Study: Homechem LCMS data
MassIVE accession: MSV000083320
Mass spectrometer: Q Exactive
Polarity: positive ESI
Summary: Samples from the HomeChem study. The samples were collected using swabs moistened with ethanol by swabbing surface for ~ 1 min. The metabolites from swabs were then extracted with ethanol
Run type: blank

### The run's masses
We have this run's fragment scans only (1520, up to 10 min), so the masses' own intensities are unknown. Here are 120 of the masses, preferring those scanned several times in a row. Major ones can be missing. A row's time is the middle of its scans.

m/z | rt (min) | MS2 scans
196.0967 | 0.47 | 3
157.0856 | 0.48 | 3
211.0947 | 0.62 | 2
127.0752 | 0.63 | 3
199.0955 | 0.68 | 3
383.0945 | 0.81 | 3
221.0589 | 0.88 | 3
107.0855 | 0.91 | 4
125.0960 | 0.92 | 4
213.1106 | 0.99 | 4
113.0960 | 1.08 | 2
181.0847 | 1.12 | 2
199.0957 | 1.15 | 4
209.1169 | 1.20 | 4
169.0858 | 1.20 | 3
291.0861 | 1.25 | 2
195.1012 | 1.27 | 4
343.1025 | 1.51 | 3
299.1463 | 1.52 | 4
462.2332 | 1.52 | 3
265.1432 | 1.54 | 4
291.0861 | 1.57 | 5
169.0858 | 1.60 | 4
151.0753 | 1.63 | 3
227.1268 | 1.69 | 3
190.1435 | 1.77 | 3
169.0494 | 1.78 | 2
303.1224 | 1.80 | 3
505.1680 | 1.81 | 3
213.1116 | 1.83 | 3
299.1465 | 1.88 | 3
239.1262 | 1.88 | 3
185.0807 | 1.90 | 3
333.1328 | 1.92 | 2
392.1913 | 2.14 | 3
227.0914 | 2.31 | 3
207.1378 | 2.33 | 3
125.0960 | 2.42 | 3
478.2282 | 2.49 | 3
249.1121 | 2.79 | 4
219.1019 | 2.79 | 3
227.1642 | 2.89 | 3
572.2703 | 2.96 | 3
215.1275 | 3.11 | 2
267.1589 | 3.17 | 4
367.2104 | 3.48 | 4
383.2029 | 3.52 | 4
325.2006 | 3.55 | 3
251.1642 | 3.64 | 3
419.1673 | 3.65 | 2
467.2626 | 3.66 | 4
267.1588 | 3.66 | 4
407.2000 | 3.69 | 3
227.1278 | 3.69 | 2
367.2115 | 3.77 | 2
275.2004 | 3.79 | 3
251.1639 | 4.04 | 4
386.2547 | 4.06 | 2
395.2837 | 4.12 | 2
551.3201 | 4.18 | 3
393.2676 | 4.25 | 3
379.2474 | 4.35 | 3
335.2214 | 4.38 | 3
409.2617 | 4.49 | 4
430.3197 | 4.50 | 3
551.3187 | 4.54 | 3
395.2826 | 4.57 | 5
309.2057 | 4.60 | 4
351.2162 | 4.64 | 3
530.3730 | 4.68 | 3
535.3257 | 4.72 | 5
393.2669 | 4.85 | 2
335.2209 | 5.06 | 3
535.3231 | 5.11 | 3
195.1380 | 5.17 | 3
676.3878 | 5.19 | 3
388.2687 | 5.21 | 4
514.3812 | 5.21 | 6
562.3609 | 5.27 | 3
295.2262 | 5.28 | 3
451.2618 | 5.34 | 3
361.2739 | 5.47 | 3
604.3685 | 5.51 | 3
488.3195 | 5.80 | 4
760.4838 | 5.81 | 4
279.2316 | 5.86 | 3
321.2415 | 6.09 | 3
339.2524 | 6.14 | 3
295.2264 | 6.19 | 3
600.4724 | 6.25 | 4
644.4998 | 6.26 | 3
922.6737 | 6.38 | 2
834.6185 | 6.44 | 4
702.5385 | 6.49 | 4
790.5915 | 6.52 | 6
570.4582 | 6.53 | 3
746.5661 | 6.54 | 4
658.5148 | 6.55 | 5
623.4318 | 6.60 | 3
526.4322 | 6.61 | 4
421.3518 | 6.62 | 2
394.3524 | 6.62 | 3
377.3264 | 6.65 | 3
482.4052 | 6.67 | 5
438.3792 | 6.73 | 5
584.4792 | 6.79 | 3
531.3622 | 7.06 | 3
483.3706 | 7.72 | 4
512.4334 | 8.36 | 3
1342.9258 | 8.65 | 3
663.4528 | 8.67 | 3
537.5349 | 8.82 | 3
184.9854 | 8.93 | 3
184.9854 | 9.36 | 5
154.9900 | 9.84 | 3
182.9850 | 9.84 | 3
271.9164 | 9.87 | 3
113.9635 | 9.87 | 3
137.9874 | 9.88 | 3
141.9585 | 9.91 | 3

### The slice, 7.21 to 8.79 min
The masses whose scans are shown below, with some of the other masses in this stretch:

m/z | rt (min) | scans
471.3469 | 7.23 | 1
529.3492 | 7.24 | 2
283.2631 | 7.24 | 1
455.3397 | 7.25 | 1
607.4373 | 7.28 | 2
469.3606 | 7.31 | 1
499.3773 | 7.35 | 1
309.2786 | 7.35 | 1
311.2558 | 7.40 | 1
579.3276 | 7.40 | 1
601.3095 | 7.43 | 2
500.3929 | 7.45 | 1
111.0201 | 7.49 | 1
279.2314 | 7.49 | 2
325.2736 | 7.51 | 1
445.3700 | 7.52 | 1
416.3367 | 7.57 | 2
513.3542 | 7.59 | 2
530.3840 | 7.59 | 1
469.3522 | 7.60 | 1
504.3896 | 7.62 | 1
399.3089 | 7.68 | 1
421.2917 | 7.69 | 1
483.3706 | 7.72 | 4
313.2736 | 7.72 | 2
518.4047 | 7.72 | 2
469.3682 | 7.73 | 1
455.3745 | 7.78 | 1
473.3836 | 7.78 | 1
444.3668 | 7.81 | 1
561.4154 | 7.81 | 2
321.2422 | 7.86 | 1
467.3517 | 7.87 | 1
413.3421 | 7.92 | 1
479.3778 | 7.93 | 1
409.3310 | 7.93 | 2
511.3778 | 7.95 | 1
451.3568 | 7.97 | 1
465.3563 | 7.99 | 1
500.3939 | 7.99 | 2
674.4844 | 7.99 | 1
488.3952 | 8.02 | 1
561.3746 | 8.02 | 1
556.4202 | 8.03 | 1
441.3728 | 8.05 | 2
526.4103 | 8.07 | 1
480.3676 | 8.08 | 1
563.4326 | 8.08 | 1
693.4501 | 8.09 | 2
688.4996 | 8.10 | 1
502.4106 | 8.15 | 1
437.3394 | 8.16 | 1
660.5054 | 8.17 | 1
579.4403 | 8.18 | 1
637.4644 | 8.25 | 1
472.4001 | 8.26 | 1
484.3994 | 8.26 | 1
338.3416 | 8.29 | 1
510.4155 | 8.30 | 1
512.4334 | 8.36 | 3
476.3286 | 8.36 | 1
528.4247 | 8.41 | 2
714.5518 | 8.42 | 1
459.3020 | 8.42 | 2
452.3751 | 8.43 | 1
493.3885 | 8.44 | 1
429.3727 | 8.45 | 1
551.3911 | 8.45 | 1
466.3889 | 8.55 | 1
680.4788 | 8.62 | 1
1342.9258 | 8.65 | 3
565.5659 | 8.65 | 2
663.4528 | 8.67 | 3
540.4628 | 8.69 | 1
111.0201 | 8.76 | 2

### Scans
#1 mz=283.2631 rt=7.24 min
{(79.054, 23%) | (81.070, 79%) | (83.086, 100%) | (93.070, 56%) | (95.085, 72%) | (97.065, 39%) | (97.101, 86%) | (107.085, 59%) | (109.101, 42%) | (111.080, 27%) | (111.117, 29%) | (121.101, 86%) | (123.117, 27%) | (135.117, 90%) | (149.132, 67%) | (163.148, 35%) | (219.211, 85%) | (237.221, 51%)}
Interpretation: Composition C18H35O2+; not identified further.
Peak assignments: m/z 79.054 C6H7+ | m/z 81.070 C6H9+ | m/z 83.086 C6H11+ | m/z 93.070 C7H9+ | m/z 95.085 C7H11+ | m/z 97.065 C6H9O+ | m/z 97.101 C7H13+ | m/z 107.085 C8H11+ | m/z 109.101 C8H13+ | m/z 111.080 C7H11O+ | m/z 111.117 C8H15+ | m/z 123.117 C9H15+ | m/z 135.117 C10H15+ | m/z 149.132 C11H17+ | m/z 219.211 C16H27+ | m/z 237.221 C16H29O+ loss of C2H6O

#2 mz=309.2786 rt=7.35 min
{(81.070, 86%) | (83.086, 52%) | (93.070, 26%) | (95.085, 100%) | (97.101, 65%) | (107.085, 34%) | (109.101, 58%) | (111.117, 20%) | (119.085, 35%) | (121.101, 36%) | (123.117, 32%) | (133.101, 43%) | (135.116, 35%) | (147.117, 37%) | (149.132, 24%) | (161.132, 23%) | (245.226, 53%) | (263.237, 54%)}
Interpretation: Composition C20H37O2+; not identified further.
Peak assignments: m/z 81.070 C6H9+ | m/z 83.086 C6H11+ | m/z 93.070 C7H9+ | m/z 95.085 C7H11+ | m/z 97.101 C7H13+ | m/z 107.085 C8H11+ | m/z 109.101 C8H13+ | m/z 111.117 C8H15+ | m/z 119.085 C9H11+ | m/z 123.117 C9H15+ | m/z 135.116 C10H15+ | m/z 147.117 C11H15+ | m/z 149.132 C11H17+ | m/z 161.132 C12H17+ | m/z 245.226 C18H29+ | m/z 263.237 C18H31O+ loss of C2H6O

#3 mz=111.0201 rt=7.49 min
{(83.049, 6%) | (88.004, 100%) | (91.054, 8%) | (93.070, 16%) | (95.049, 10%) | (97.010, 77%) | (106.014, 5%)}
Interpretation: Unassigned.

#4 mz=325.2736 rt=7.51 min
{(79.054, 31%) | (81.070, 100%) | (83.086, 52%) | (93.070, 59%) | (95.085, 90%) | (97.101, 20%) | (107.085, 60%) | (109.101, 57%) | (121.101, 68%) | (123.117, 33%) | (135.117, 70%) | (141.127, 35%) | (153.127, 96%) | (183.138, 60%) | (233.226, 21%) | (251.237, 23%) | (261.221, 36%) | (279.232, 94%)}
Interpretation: Ion C20H37O3+, likely [M+H]+ of C20H36O3; structure open. Class: Fatty Acyls.
Peak assignments: m/z 79.054 C6H7+ | m/z 81.070 C6H9+ | m/z 83.086 C6H11+ | m/z 93.070 C7H9+ | m/z 95.085 C7H11+ | m/z 97.101 C7H13+ | m/z 107.085 C8H11+ | m/z 109.101 C8H13+ | m/z 123.117 C9H15+ | m/z 135.117 C10H15+ | m/z 141.127 C9H17O+ | m/z 153.127 C10H17O+ | m/z 183.138 C11H19O2+ | m/z 233.226 C17H29+ loss of C3H8O3 | m/z 251.237 C17H31O+ loss of C3H6O2 | m/z 261.221 C18H29O+ | m/z 279.232 C18H31O2+ loss of C2H6O

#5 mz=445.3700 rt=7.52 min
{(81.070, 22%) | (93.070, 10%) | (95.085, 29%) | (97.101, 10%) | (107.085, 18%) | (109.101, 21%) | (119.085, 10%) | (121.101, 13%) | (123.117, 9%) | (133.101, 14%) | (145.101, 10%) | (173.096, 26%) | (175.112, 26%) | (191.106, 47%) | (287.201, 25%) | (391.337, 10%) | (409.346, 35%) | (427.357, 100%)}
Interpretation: Fragments with one fitting formula: 145.101 C11H13+, 123.117 C9H15+, 119.085 C9H11+, 109.101 C8H13+, 107.085 C8H11+, 97.101 C7H13+, 95.085 C7H11+, 93.070 C7H9+, 81.070 C6H9+.

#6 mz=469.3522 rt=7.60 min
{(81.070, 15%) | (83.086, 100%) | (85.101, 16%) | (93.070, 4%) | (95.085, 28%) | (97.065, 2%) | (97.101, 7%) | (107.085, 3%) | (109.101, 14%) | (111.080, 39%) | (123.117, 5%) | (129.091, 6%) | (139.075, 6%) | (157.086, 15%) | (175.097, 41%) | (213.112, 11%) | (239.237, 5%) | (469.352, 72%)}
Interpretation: Tentative composition C27H49O6+.
Peak assignments: m/z 81.070 C6H9+ | m/z 83.086 C6H11+ | m/z 85.101 C6H13+ | m/z 93.070 C7H9+ | m/z 95.085 C7H11+ | m/z 97.101 C7H13+ | m/z 109.101 C8H13+ | m/z 111.080 C7H11O+ | m/z 123.117 C9H15+ | m/z 129.091 C7H13O2+ | m/z 139.075 C8H11O2+ | m/z 157.086 C8H13O3+ | m/z 175.097 C8H15O4+ | m/z 213.112 C11H17O4+ | m/z 239.237 C16H31O+ | m/z 469.352 C27H49O6+ precursor

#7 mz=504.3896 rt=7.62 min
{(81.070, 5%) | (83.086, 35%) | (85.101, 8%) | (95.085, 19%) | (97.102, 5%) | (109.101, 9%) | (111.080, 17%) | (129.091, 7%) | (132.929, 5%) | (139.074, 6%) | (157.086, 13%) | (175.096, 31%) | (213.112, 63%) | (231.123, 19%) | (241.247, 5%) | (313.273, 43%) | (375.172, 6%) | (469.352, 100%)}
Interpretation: Composition C27H54NO7+; not identified further. Class: Glycerolipids.
Peak assignments: m/z 81.070 C6H9+ | m/z 83.086 C6H11+ | m/z 85.101 C6H13+ | m/z 95.085 C7H11+ | m/z 97.102 C7H13+ | m/z 109.101 C8H13+ | m/z 111.080 C7H11O+ | m/z 129.091 C7H13O2+ | m/z 139.074 C8H11O2+ | m/z 157.086 C8H13O3+ | m/z 175.096 C8H15O4+ | m/z 213.112 C11H17O4+ | m/z 231.123 C11H19O5+ | m/z 313.273 C19H37O3+ | m/z 469.352 C27H49O6+ loss of H2O + NH3

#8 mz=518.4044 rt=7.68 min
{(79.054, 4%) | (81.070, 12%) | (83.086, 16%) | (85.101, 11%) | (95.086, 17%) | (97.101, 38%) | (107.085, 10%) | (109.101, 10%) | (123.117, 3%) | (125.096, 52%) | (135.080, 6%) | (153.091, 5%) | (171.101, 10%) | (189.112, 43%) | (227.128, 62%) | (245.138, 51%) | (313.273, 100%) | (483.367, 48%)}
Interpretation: Tentative composition C28H56NO7+.
Peak assignments: m/z 81.070 C6H9+ | m/z 83.086 C6H11+ | m/z 85.101 C6H13+ | m/z 95.086 C7H11+ | m/z 97.101 C7H13+ | m/z 107.085 C8H11+ | m/z 109.101 C8H13+ | m/z 153.091 C9H13O2+ | m/z 171.101 C9H15O3+ | m/z 189.112 C9H17O4+ | m/z 227.128 C12H19O4+ | m/z 245.138 C12H21O5+ | m/z 313.273 C19H37O3+ | m/z 483.367 C28H51O6+ loss of H2O + NH3

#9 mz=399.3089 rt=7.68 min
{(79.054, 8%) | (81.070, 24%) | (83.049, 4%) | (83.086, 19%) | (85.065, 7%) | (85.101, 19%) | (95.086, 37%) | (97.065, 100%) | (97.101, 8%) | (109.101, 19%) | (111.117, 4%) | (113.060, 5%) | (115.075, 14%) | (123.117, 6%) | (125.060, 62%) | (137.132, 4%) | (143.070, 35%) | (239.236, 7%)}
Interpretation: Tentative composition C23H43O5+.
Peak assignments: m/z 79.054 C6H7+ | m/z 81.070 C6H9+ | m/z 83.049 C5H7O+ | m/z 83.086 C6H11+ | m/z 85.065 C5H9O+ | m/z 85.101 C6H13+ | m/z 95.086 C7H11+ | m/z 97.065 C6H9O+ | m/z 97.101 C7H13+ | m/z 109.101 C8H13+ | m/z 111.117 C8H15+ | m/z 113.060 C6H9O2+ | m/z 115.075 C6H11O2+ | m/z 123.117 C9H15+ | m/z 125.060 C7H9O2+ | m/z 137.132 C10H17+ | m/z 143.070 C7H11O3+ | m/z 239.236 C16H31O+

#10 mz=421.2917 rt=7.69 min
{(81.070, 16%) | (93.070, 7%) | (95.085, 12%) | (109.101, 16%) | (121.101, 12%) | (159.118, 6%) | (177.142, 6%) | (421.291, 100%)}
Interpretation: Ion C23H42NaO5+, likely [M+Na]+ of C23H42O5; structure open. Class: Fatty Acyls. Another ion of the same compound would help confirm this.
Peak assignments: m/z 81.070 C6H9+ | m/z 93.070 C7H9+ | m/z 95.085 C7H11+ | m/z 109.101 C8H13+ | m/z 159.118 C12H15+ | m/z 421.291 C23H42NaO5+ precursor

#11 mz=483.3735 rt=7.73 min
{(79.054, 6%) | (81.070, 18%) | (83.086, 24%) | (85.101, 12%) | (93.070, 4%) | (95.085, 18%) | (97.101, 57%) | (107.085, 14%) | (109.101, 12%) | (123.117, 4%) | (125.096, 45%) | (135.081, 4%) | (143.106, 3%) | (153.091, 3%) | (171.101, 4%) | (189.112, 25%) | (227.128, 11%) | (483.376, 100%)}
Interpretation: Fragments with one fitting formula: 171.101 C9H15O3+, 123.117 C9H15+, 109.101 C8H13+, 107.085 C8H11+, 97.101 C7H13+, 95.085 C7H11+, 93.070 C7H9+, 85.101 C6H13+, 83.086 C6H11+, 81.070 C6H9+, 79.054 C6H7+.

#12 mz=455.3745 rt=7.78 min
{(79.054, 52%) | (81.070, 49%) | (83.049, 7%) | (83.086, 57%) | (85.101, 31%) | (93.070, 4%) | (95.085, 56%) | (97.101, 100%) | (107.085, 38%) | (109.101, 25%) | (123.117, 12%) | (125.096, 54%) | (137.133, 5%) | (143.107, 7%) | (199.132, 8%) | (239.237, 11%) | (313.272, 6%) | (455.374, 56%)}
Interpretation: Tentative composition C27H51O5+. Another ion of the same compound would help confirm this.
Peak assignments: m/z 79.054 C6H7+ | m/z 81.070 C6H9+ | m/z 83.049 C5H7O+ | m/z 83.086 C6H11+ | m/z 85.101 C6H13+ | m/z 93.070 C7H9+ | m/z 95.085 C7H11+ | m/z 97.101 C7H13+ | m/z 107.085 C8H11+ | m/z 109.101 C8H13+ | m/z 123.117 C9H15+ | m/z 137.133 C10H17+ | m/z 143.107 C8H15O2+ | m/z 199.132 C11H19O3+ | m/z 239.237 C16H31O+ | m/z 455.374 C27H51O5+ precursor

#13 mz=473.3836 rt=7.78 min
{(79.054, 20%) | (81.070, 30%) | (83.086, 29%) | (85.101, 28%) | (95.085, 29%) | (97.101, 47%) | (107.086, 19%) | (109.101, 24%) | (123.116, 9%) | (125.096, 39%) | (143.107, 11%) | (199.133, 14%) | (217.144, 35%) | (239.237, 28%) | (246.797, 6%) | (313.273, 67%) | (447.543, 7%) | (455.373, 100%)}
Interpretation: Tentative composition C27H53O6+.
Peak assignments: m/z 79.054 C6H7+ | m/z 81.070 C6H9+ | m/z 83.086 C6H11+ | m/z 85.101 C6H13+ | m/z 95.085 C7H11+ | m/z 97.101 C7H13+ | m/z 107.086 C8H11+ | m/z 109.101 C8H13+ | m/z 123.116 C9H15+ | m/z 143.107 C8H15O2+ | m/z 199.133 C11H19O3+ | m/z 217.144 C11H21O4+ | m/z 239.237 C16H31O+ | m/z 313.273 C19H37O3+ | m/z 455.373 C27H51O5+ loss of H2O

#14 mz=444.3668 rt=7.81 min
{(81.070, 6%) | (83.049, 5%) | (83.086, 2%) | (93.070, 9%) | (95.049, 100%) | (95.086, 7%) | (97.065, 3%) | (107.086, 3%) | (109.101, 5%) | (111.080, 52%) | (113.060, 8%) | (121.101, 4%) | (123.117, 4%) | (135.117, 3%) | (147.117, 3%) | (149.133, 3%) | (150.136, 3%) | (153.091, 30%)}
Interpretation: Tentative formulas, best first: C25H50NO5+ 0.48. Fragments with one fitting formula: 113.060 C6H9O2+, 111.080 C7H11O+, 109.101 C8H13+, 95.086 C7H11+, 95.049 C6H7O+, 93.070 C7H9+, 83.049 C5H7O+, 81.070 C6H9+.

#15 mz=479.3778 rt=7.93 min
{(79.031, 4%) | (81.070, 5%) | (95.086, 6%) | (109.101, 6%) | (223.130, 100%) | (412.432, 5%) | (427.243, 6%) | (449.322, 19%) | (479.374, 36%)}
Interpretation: Fragments with one fitting formula: 109.101 C8H13+, 95.086 C7H11+.

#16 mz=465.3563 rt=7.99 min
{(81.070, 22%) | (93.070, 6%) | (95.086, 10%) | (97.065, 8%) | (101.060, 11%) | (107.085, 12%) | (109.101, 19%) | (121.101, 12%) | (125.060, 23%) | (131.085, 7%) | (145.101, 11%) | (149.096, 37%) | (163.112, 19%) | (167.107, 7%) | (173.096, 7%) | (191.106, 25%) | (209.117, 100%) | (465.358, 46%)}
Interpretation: Tentative composition C28H49O5+. This scan alone may not settle the call.
Peak assignments: m/z 81.070 C6H9+ | m/z 93.070 C7H9+ | m/z 95.086 C7H11+ | m/z 97.065 C6H9O+ | m/z 101.060 C5H9O2+ | m/z 107.085 C8H11+ | m/z 109.101 C8H13+ | m/z 125.060 C7H9O2+ | m/z 131.085 C10H11+ | m/z 145.101 C11H13+ | m/z 149.096 C10H13O+ | m/z 163.112 C11H15O+ | m/z 167.107 C10H15O2+ | m/z 173.096 C12H13O+ | m/z 191.106 C12H15O2+ | m/z 209.117 C12H17O3+ | m/z 465.358 C28H49O5+ precursor

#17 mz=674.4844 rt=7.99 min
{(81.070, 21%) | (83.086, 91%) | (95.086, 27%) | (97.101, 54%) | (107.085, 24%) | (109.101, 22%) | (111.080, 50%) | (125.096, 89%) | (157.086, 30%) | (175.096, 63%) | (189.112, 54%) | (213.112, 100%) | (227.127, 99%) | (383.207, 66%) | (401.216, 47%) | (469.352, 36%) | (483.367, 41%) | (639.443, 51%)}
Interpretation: Tentative composition C36H68NO10+.
Peak assignments: m/z 81.070 C6H9+ | m/z 83.086 C6H11+ | m/z 95.086 C7H11+ | m/z 97.101 C7H13+ | m/z 107.085 C8H11+ | m/z 109.101 C8H13+ | m/z 111.080 C7H11O+ | m/z 157.086 C8H13O3+ | m/z 175.096 C8H15O4+ | m/z 189.112 C9H17O4+ | m/z 213.112 C11H17O4+ | m/z 227.127 C12H19O4+ | m/z 401.216 C20H33O8+ | m/z 469.352 C27H49O6+ | m/z 483.367 C28H51O6+

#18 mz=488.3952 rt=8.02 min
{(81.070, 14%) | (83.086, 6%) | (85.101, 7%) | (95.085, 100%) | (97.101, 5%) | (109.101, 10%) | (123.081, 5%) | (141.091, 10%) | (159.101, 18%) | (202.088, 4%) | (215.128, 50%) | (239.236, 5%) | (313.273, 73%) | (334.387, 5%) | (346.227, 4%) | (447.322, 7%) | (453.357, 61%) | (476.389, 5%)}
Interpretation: Tentative composition C27H54NO6+.
Peak assignments: m/z 81.070 C6H9+ | m/z 83.086 C6H11+ | m/z 85.101 C6H13+ | m/z 95.085 C7H11+ | m/z 97.101 C7H13+ | m/z 109.101 C8H13+ | m/z 141.091 C8H13O2+ | m/z 159.101 C8H15O3+ | m/z 215.128 C11H19O4+ | m/z 239.236 C16H31O+ | m/z 313.273 C19H37O3+ | m/z 453.357 C27H49O5+ loss of H2O + NH3

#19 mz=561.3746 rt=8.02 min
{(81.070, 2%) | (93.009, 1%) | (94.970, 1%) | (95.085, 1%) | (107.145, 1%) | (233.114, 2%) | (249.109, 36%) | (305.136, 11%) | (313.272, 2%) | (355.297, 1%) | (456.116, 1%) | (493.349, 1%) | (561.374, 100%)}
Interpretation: Tentative composition C31H54NaO7+.
Peak assignments: m/z 81.070 C6H9+ | m/z 233.114 C12H18NaO3+ | m/z 249.109 C12H18NaO4+ | m/z 305.136 C15H22NaO5+ | m/z 313.272 C19H37O3+ | m/z 561.374 C31H54NaO7+ precursor

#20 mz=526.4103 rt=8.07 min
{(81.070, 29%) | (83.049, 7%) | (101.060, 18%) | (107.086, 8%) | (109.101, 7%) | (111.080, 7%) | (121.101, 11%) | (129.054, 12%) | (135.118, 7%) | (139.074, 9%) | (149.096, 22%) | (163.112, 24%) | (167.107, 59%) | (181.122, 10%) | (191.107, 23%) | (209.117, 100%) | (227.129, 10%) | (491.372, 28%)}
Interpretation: Ion C30H56NO6+, likely [M+NH4]+ of C30H52O6; structure open.
Peak assignments: m/z 81.070 C6H9+ | m/z 83.049 C5H7O+ | m/z 101.060 C5H9O2+ | m/z 107.086 C8H11+ | m/z 109.101 C8H13+ | m/z 111.080 C7H11O+ | m/z 129.054 C6H9O3+ | m/z 135.118 C10H15+ | m/z 139.074 C8H11O2+ | m/z 149.096 C10H13O+ | m/z 163.112 C11H15O+ | m/z 167.107 C10H15O2+ | m/z 181.122 C11H17O2+ | m/z 191.107 C12H15O2+ | m/z 209.117 C12H17O3+ | m/z 227.129 C12H19O4+ | m/z 491.372 C30H51O5+ loss of H2O + NH3

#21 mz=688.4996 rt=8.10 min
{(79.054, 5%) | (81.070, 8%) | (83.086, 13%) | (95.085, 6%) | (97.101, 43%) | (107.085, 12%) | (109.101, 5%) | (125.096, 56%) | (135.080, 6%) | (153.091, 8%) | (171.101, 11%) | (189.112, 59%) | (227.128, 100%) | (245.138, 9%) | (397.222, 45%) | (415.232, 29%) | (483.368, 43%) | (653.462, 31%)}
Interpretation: Tentative composition C37H70NO10+.
Peak assignments: m/z 79.054 C6H7+ | m/z 81.070 C6H9+ | m/z 83.086 C6H11+ | m/z 95.085 C7H11+ | m/z 97.101 C7H13+ | m/z 107.085 C8H11+ | m/z 109.101 C8H13+ | m/z 153.091 C9H13O2+ | m/z 171.101 C9H15O3+ | m/z 189.112 C9H17O4+ | m/z 227.128 C12H19O4+ | m/z 245.138 C12H21O5+ | m/z 415.232 C21H35O8+ | m/z 483.368 C28H51O6+ | m/z 653.462 C37H65O9+ loss of H2O + NH3

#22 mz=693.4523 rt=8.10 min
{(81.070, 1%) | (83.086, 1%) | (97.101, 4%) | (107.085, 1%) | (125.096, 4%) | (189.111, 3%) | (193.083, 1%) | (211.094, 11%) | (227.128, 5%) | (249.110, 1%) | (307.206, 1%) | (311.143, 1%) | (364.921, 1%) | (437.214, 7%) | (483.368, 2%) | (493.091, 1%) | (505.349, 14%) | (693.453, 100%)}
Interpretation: Tentative composition C37H66NaO10+.
Peak assignments: m/z 81.070 C6H9+ | m/z 83.086 C6H11+ | m/z 97.101 C7H13+ | m/z 107.085 C8H11+ | m/z 189.111 C9H17O4+ | m/z 193.083 C9H14NaO3+ | m/z 211.094 C9H16NaO4+ | m/z 227.128 C12H19O4+ | m/z 249.110 C12H18NaO4+ | m/z 307.206 C22H27O+ | m/z 311.143 C23H19O+ | m/z 437.214 C21H34NaO8+ | m/z 483.368 C28H51O6+ | m/z 505.349 C28H50NaO6+ | m/z 693.453 C37H66NaO10+ precursor

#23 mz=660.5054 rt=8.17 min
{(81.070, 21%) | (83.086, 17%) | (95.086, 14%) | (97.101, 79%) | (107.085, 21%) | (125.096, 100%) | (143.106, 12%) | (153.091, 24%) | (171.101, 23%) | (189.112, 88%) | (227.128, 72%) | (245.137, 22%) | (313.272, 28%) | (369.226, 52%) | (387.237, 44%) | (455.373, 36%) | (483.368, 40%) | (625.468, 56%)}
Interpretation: Tentative composition C36H70NO9+.
Peak assignments: m/z 81.070 C6H9+ | m/z 83.086 C6H11+ | m/z 95.086 C7H11+ | m/z 97.101 C7H13+ | m/z 107.085 C8H11+ | m/z 143.106 C8H15O2+ | m/z 153.091 C9H13O2+ | m/z 171.101 C9H15O3+ | m/z 189.112 C9H17O4+ | m/z 227.128 C12H19O4+ | m/z 245.137 C12H21O5+ | m/z 387.237 C20H35O7+ | m/z 455.373 C27H51O5+ | m/z 483.368 C28H51O6+ | m/z 625.468 C36H65O8+ loss of H2O + NH3

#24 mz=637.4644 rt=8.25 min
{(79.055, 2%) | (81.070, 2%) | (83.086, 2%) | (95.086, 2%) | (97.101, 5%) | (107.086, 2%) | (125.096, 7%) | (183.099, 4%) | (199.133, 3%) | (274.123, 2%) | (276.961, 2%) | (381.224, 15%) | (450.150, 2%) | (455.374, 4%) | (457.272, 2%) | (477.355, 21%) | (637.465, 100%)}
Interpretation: Tentative composition C35H66NaO8+.
Peak assignments: m/z 79.055 C6H7+ | m/z 81.070 C6H9+ | m/z 83.086 C6H11+ | m/z 95.086 C7H11+ | m/z 97.101 C7H13+ | m/z 107.086 C8H11+ | m/z 183.099 C8H16NaO3+ | m/z 199.133 C11H19O3+ | m/z 381.224 C19H34NaO6+ | m/z 455.374 C27H51O5+ | m/z 477.355 C27H50NaO5+ | m/z 637.465 C35H66NaO8+ precursor

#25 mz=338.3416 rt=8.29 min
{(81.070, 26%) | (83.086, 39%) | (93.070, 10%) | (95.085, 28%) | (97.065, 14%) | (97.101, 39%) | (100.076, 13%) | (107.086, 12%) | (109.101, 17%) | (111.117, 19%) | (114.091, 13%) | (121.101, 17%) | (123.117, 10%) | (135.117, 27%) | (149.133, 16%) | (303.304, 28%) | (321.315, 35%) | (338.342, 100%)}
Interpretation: Ion C22H44NO+, likely [M+H]+ of C22H43NO; structure open. Class: Fatty Acyls.
Peak assignments: m/z 81.070 C6H9+ | m/z 83.086 C6H11+ | m/z 93.070 C7H9+ | m/z 95.085 C7H11+ | m/z 97.065 C6H9O+ | m/z 97.101 C7H13+ | m/z 100.076 C5H10NO+ | m/z 107.086 C8H11+ | m/z 109.101 C8H13+ | m/z 111.117 C8H15+ | m/z 114.091 C6H12NO+ | m/z 123.117 C9H15+ | m/z 135.117 C10H15+ | m/z 149.133 C11H17+ | m/z 303.304 C22H39+ loss of H2O + NH3 | m/z 321.315 C22H41O+ loss of NH3 | m/z 338.342 C22H44NO+ precursor

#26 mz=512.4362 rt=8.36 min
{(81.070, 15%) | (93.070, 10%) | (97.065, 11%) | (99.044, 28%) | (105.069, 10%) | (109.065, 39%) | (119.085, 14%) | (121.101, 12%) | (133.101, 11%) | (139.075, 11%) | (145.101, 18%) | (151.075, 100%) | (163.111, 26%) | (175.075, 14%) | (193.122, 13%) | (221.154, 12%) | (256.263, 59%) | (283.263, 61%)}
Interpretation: Fragments with one fitting formula: 163.111 C11H15O+, 145.101 C11H13+, 119.085 C9H11+, 109.065 C7H9O+, 105.069 C8H9+, 99.044 C5H7O2+, 97.065 C6H9O+, 93.070 C7H9+, 81.070 C6H9+.

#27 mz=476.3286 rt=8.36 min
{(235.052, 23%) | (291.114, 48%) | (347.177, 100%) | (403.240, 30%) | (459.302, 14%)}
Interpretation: [M+NH4]+ of C28H43O3P; best candidate, uncertain: bis(2,4-ditert-butylphenyl) hydrogen phosphite, CC(C)(C)c1ccc(OP(O)Oc2ccc(C(C)(C)C)cc2C(C)(C)C)c(C(C)(C)C)c1. Class: Benzene and substituted derivatives.
Structure candidates for C28H43O3P [M+NH4]+, most likely first: 0.57 bis(2,4-ditert-butylphenyl) hydrogen phosphite, CC(C)(C)c1ccc(OP(O)Oc2ccc(C(C)(C)C)cc2C(C)(C)C)c(C(C)(C)C)c1 | 0.43 something else
Peak assignments: m/z 235.052 C12H12O3P+ | m/z 291.114 C16H20O3P+ | m/z 347.177 C20H28O3P+ | m/z 403.240 C24H36O3P+ loss of C4H11N | m/z 459.302 C28H44O3P+ loss of NH3

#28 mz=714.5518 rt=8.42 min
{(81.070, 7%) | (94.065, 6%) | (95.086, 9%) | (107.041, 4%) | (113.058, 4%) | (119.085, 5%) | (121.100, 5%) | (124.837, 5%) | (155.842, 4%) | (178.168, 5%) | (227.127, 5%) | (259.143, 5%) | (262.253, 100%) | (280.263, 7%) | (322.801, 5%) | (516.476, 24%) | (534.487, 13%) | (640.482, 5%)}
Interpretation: A weak lead: HexCer 34:2;O3, C40H75NO9, [M+H]+.
Peak assignments: m/z 81.070 C6H9+ | m/z 94.065 C6H8N+ | m/z 95.086 C7H11+ | m/z 119.085 C9H11+ | m/z 227.127 C12H19O4+ | m/z 262.253 C18H32N+ | m/z 280.263 C18H34NO+ | m/z 516.476 C34H62NO2+ | m/z 534.487 C34H64NO3+

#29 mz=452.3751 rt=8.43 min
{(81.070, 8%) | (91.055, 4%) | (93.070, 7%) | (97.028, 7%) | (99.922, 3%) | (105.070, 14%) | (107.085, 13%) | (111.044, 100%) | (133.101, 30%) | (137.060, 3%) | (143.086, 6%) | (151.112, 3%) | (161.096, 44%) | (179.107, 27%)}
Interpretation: Tentative composition C27H50NO4+.
Peak assignments: m/z 81.070 C6H9+ | m/z 93.070 C7H9+ | m/z 97.028 C5H5O2+ | m/z 105.070 C8H9+ | m/z 107.085 C8H11+ | m/z 111.044 C6H7O2+ | m/z 143.086 C11H11+ | m/z 161.096 C11H13O+ | m/z 179.107 C11H15O2+

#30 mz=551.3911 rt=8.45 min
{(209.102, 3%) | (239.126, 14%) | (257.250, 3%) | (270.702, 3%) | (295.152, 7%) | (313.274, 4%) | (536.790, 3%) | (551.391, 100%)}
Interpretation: Tentative composition C30H56NaO7+.
Peak assignments: m/z 209.102 C8H17O6+ | m/z 239.126 C11H20NaO4+ | m/z 295.152 C14H24NaO5+ | m/z 313.274 C19H37O3+ | m/z 551.391 C30H56NaO7+ precursor

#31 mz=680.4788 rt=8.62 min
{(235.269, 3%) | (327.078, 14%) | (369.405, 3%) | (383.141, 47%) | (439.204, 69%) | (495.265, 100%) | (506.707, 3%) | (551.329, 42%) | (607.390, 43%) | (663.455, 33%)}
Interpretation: [M+NH4]+ of C42H63O4P, probably Tris(2,4-di-tert-butylphenyl)phosphate, CC(C)(C)c1ccc(OP(=O)(Oc2ccc(C(C)(C)C)cc2C(C)(C)C)Oc2ccc(C(C)(C)C)cc2C(C)(C)C)c(C(C)(C)C)c1. Class: Organic phosphoric acids and derivatives.
Structure candidates for C42H63O4P [M+NH4]+, most likely first: 0.84 Tris(2,4-di-tert-butylphenyl)phosphate, CC(C)(C)c1ccc(OP(=O)(Oc2ccc(C(C)(C)C)cc2C(C)(C)C)Oc2ccc(C(C)(C)C)cc2C(C)(C)C)c(C(C)(C)C)c1 | 0.16 something else
Peak assignments: m/z 327.078 C18H16O4P+ | m/z 383.141 C22H24O4P+ | m/z 439.204 C26H32O4P+ | m/z 495.265 C30H40O4P+ | m/z 551.329 C34H48O4P+ | m/z 607.390 C38H56O4P+ loss of C4H11N | m/z 663.455 C42H64O4P+ loss of NH3

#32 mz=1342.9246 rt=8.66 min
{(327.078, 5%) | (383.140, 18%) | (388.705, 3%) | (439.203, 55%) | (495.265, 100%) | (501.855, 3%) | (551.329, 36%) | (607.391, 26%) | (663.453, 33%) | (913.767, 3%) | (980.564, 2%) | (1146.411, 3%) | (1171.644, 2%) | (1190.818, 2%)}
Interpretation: Comes out with scan 31, and the two masses fit one molecule, C42H63O4P, as [M+NH4]+ there and [2M+NH4]+ here. [2M+NH4]+ of C42H63O4P; best candidate, uncertain: Tris(2,4-di-tert-butylphenyl)phosphate, CC(C)(C)c1ccc(OP(=O)(Oc2ccc(C(C)(C)C)cc2C(C)(C)C)Oc2ccc(C(C)(C)C)cc2C(C)(C)C)c(C(C)(C)C)c1. Another ion of the same compound would help confirm this.
Peak assignments: m/z 327.078 C18H16O4P+ | m/z 383.140 C22H24O4P+ | m/z 439.203 C26H32O4P+ | m/z 495.265 C30H40O4P+

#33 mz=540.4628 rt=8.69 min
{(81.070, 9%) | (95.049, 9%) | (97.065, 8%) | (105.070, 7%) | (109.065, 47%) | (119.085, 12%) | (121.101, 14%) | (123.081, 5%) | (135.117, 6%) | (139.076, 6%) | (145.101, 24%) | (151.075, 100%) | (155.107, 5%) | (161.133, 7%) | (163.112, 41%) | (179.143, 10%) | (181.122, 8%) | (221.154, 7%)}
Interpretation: Tentative formulas, best first: C32H62NO5+ 0.87. Top candidate: [M+NH4]+ of C32H58O5. If C32H62NO5+: fragments: 221.154 C14H21O2+, 181.122 C11H17O2+, 179.143 C12H19O+, 163.112 C11H15O+, 161.133 C12H17+, 155.107 C9H15O2+, 151.075 C9H11O2+, 145.101 C11H13+, 139.076 C8H11O2+, 135.117 C10H15+, 119.085 C9H11+, 109.065 C7H9O+, 105.070 C8H9+, 97.065 C6H9O+, 95.049 C6H7O+, 81.070 C6H9+.

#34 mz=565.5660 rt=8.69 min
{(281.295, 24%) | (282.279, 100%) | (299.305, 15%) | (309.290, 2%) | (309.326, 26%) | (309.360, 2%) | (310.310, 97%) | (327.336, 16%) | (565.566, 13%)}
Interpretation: Likely N-[2-(hexadecanoylamino)ethyl]octadecanamide, CCCCCCCCCCCCCCCCCC(=O)NCCNC(=O)CCCCCCCCCCCCCCC or a close isomer (C36H72N2O2, [M+H]+). Class: Fatty Acyls.
Peak assignments: m/z 281.295 C18H37N2+ | m/z 282.279 C18H36NO+ | m/z 299.305 C18H39N2O+ | m/z 309.326 C20H41N2+ | m/z 310.310 C20H40NO+ | m/z 327.336 C20H43N2O+ | m/z 565.566 C36H73N2O2+ precursor

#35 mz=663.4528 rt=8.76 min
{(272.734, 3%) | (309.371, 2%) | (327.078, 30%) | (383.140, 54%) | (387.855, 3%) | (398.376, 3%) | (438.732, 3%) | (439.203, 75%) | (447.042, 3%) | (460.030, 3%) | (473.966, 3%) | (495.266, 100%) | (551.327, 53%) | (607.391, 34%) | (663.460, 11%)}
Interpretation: Appears at about the same time as scan 31, and the two masses fit one molecule, C42H63O4P, as [M+NH4]+ there and [M+H]+ here. [M+H]+ of C42H63O4P, probably Tris(2,4-di-tert-butylphenyl)phosphate, CC(C)(C)c1ccc(OP(=O)(Oc2ccc(C(C)(C)C)cc2C(C)(C)C)Oc2ccc(C(C)(C)C)cc2C(C)(C)C)c(C(C)(C)C)c1. Class: Organic phosphoric acids and derivatives.
Structure candidates for C42H63O4P [M+H]+, most likely first: 0.76 Tris(2,4-di-tert-butylphenyl)phosphate, CC(C)(C)c1ccc(OP(=O)(Oc2ccc(C(C)(C)C)cc2C(C)(C)C)Oc2ccc(C(C)(C)C)cc2C(C)(C)C)c(C(C)(C)C)c1 | 0.04 tris(3,5-ditert-butylphenyl) phosphate, CC(C)(C)c1cc(OP(=O)(Oc2cc(C(C)(C)C)cc(C(C)(C)C)c2)Oc2cc(C(C)(C)C)cc(C(C)(C)C)c2)cc(C(C)(C)C)c1 | 0.20 something else
Peak assignments: m/z 327.078 C18H16O4P+ | m/z 383.140 C22H24O4P+ | m/z 439.203 C26H32O4P+ | m/z 495.266 C30H40O4P+ | m/z 551.327 C34H48O4P+ | m/z 607.391 C38H56O4P+ loss of C4H8 | m/z 663.460 C42H64O4P+ precursor

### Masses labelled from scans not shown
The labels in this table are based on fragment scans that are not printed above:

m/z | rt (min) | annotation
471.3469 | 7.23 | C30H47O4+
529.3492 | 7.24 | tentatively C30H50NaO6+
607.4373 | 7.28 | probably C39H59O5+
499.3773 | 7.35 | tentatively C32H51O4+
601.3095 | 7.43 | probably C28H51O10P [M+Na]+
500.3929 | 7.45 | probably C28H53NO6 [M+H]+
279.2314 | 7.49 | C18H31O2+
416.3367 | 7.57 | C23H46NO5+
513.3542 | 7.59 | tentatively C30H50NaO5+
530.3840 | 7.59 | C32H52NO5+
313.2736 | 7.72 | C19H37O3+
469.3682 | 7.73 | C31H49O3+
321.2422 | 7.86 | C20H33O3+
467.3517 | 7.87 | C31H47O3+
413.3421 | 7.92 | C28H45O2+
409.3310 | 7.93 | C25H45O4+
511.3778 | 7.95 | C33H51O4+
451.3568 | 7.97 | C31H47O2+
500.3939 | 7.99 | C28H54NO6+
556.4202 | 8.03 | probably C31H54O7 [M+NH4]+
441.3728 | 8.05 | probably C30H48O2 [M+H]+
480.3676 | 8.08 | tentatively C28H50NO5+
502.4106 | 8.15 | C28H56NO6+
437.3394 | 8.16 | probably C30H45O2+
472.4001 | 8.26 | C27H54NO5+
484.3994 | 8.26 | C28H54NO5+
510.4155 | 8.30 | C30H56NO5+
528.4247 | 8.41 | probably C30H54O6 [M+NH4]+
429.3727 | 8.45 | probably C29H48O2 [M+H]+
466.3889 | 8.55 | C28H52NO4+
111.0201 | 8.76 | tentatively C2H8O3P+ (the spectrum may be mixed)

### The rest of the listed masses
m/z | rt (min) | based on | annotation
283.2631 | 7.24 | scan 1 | C18H35O2+
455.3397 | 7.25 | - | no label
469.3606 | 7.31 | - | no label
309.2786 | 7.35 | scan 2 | C20H37O2+
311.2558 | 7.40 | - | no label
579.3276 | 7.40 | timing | probably [M+H]+ of the molecule that gives 601.3095 (C28H51O10P)
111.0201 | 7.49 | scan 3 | no label
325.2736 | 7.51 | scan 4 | probably C20H36O3 [M+H]+
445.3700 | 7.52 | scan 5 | no label
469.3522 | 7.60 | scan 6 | tentatively C27H49O6+
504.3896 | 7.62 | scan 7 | C27H54NO7+
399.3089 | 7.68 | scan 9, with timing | probably [M+H]+ of the molecule that gives 421.2917 (C23H42O5)
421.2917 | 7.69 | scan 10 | probably C23H42O5 [M+Na]+
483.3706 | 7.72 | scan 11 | no label
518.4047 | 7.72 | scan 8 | tentatively C28H56NO7+
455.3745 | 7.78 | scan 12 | tentatively C27H51O5+
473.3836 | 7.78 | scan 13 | tentatively C27H53O6+
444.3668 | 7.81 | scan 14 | no label
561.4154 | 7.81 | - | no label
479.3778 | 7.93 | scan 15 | no label
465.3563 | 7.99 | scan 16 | tentatively C28H49O5+
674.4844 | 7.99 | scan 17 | tentatively C36H68NO10+
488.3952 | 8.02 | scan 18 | tentatively C27H54NO6+
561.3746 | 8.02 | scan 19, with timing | probably [M+Na]+ of the molecule that gives 556.4202 (C31H54O7)
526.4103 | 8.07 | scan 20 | probably C30H52O6 [M+NH4]+
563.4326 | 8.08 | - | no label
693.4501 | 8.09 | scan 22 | tentatively C37H66NaO10+
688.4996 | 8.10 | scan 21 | tentatively C37H70NO10+
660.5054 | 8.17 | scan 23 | tentatively C36H70NO9+
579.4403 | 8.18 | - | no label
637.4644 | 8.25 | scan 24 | tentatively C35H66NaO8+
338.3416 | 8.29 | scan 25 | probably C22H43NO [M+H]+
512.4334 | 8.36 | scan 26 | no label
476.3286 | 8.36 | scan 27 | tentatively bis(2,4-ditert-butylphenyl) hydrogen phosphite, C28H43O3P [M+NH4]+, usually a lab contaminant
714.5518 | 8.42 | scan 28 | tentatively HexCer 34:2;O3, C40H75NO9 [M+H]+
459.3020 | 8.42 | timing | probably [M+H]+ of the molecule that gives 476.3286 (C28H43O3P), usually a lab contaminant
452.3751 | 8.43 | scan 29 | tentatively C27H50NO4+
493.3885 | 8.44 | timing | probably [M+H-H2O]+ of the molecule that gives 528.4247 (C30H54O6)
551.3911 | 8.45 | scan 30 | tentatively C30H56NaO7+
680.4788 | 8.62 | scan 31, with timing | probably [M+NH4]+ of the molecule that gives 663.4528 (likely Tris(2,4-di-tert-butylphenyl)phosphate), usually a lab contaminant
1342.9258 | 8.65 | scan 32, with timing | probably [2M+NH4]+ of the molecule that gives 663.4528 (likely Tris(2,4-di-tert-butylphenyl)phosphate), usually a lab contaminant
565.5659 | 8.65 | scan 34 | likely N-[2-(hexadecanoylamino)ethyl]octadecanamide or an isomer, C36H72N2O2 [M+H]+, usually a lab contaminant
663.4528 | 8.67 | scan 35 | likely Tris(2,4-di-tert-butylphenyl)phosphate, C42H63O4P [M+H]+, usually a lab contaminant
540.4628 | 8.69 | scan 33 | no label

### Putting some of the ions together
- At 7.43 min, 2 masses probably come from one molecule, C28H51O10P: 601.3095 [M+Na]+ and 579.3276 [M+H]+.
- At 7.69 min, 2 masses probably come from one molecule, C23H42O5: 421.2917 [M+Na]+ and 399.3089 [M+H]+.
- At 8.03 min, 2 masses probably come from one molecule, C31H54O7: 556.4202 [M+NH4]+ and 561.3746 [M+Na]+.
- At 8.36 min, 2 masses probably come from one molecule, tentatively bis(2,4-ditert-butylphenyl) hydrogen phosphite (C28H43O3P), usually a lab contaminant: 476.3286 [M+NH4]+ and 459.3020 [M+H]+.
- At 8.41 min, 2 masses probably come from one molecule, C30H54O6: 528.4247 [M+NH4]+ and 493.3885 [M+H-H2O]+.
- At 8.67 min, 3 masses probably come from one molecule, likely Tris(2,4-di-tert-butylphenyl)phosphate (C42H63O4P), usually a lab contaminant: 663.4528 [M+H]+, 680.4788 [M+NH4]+ and 1342.9258 [2M+NH4]+.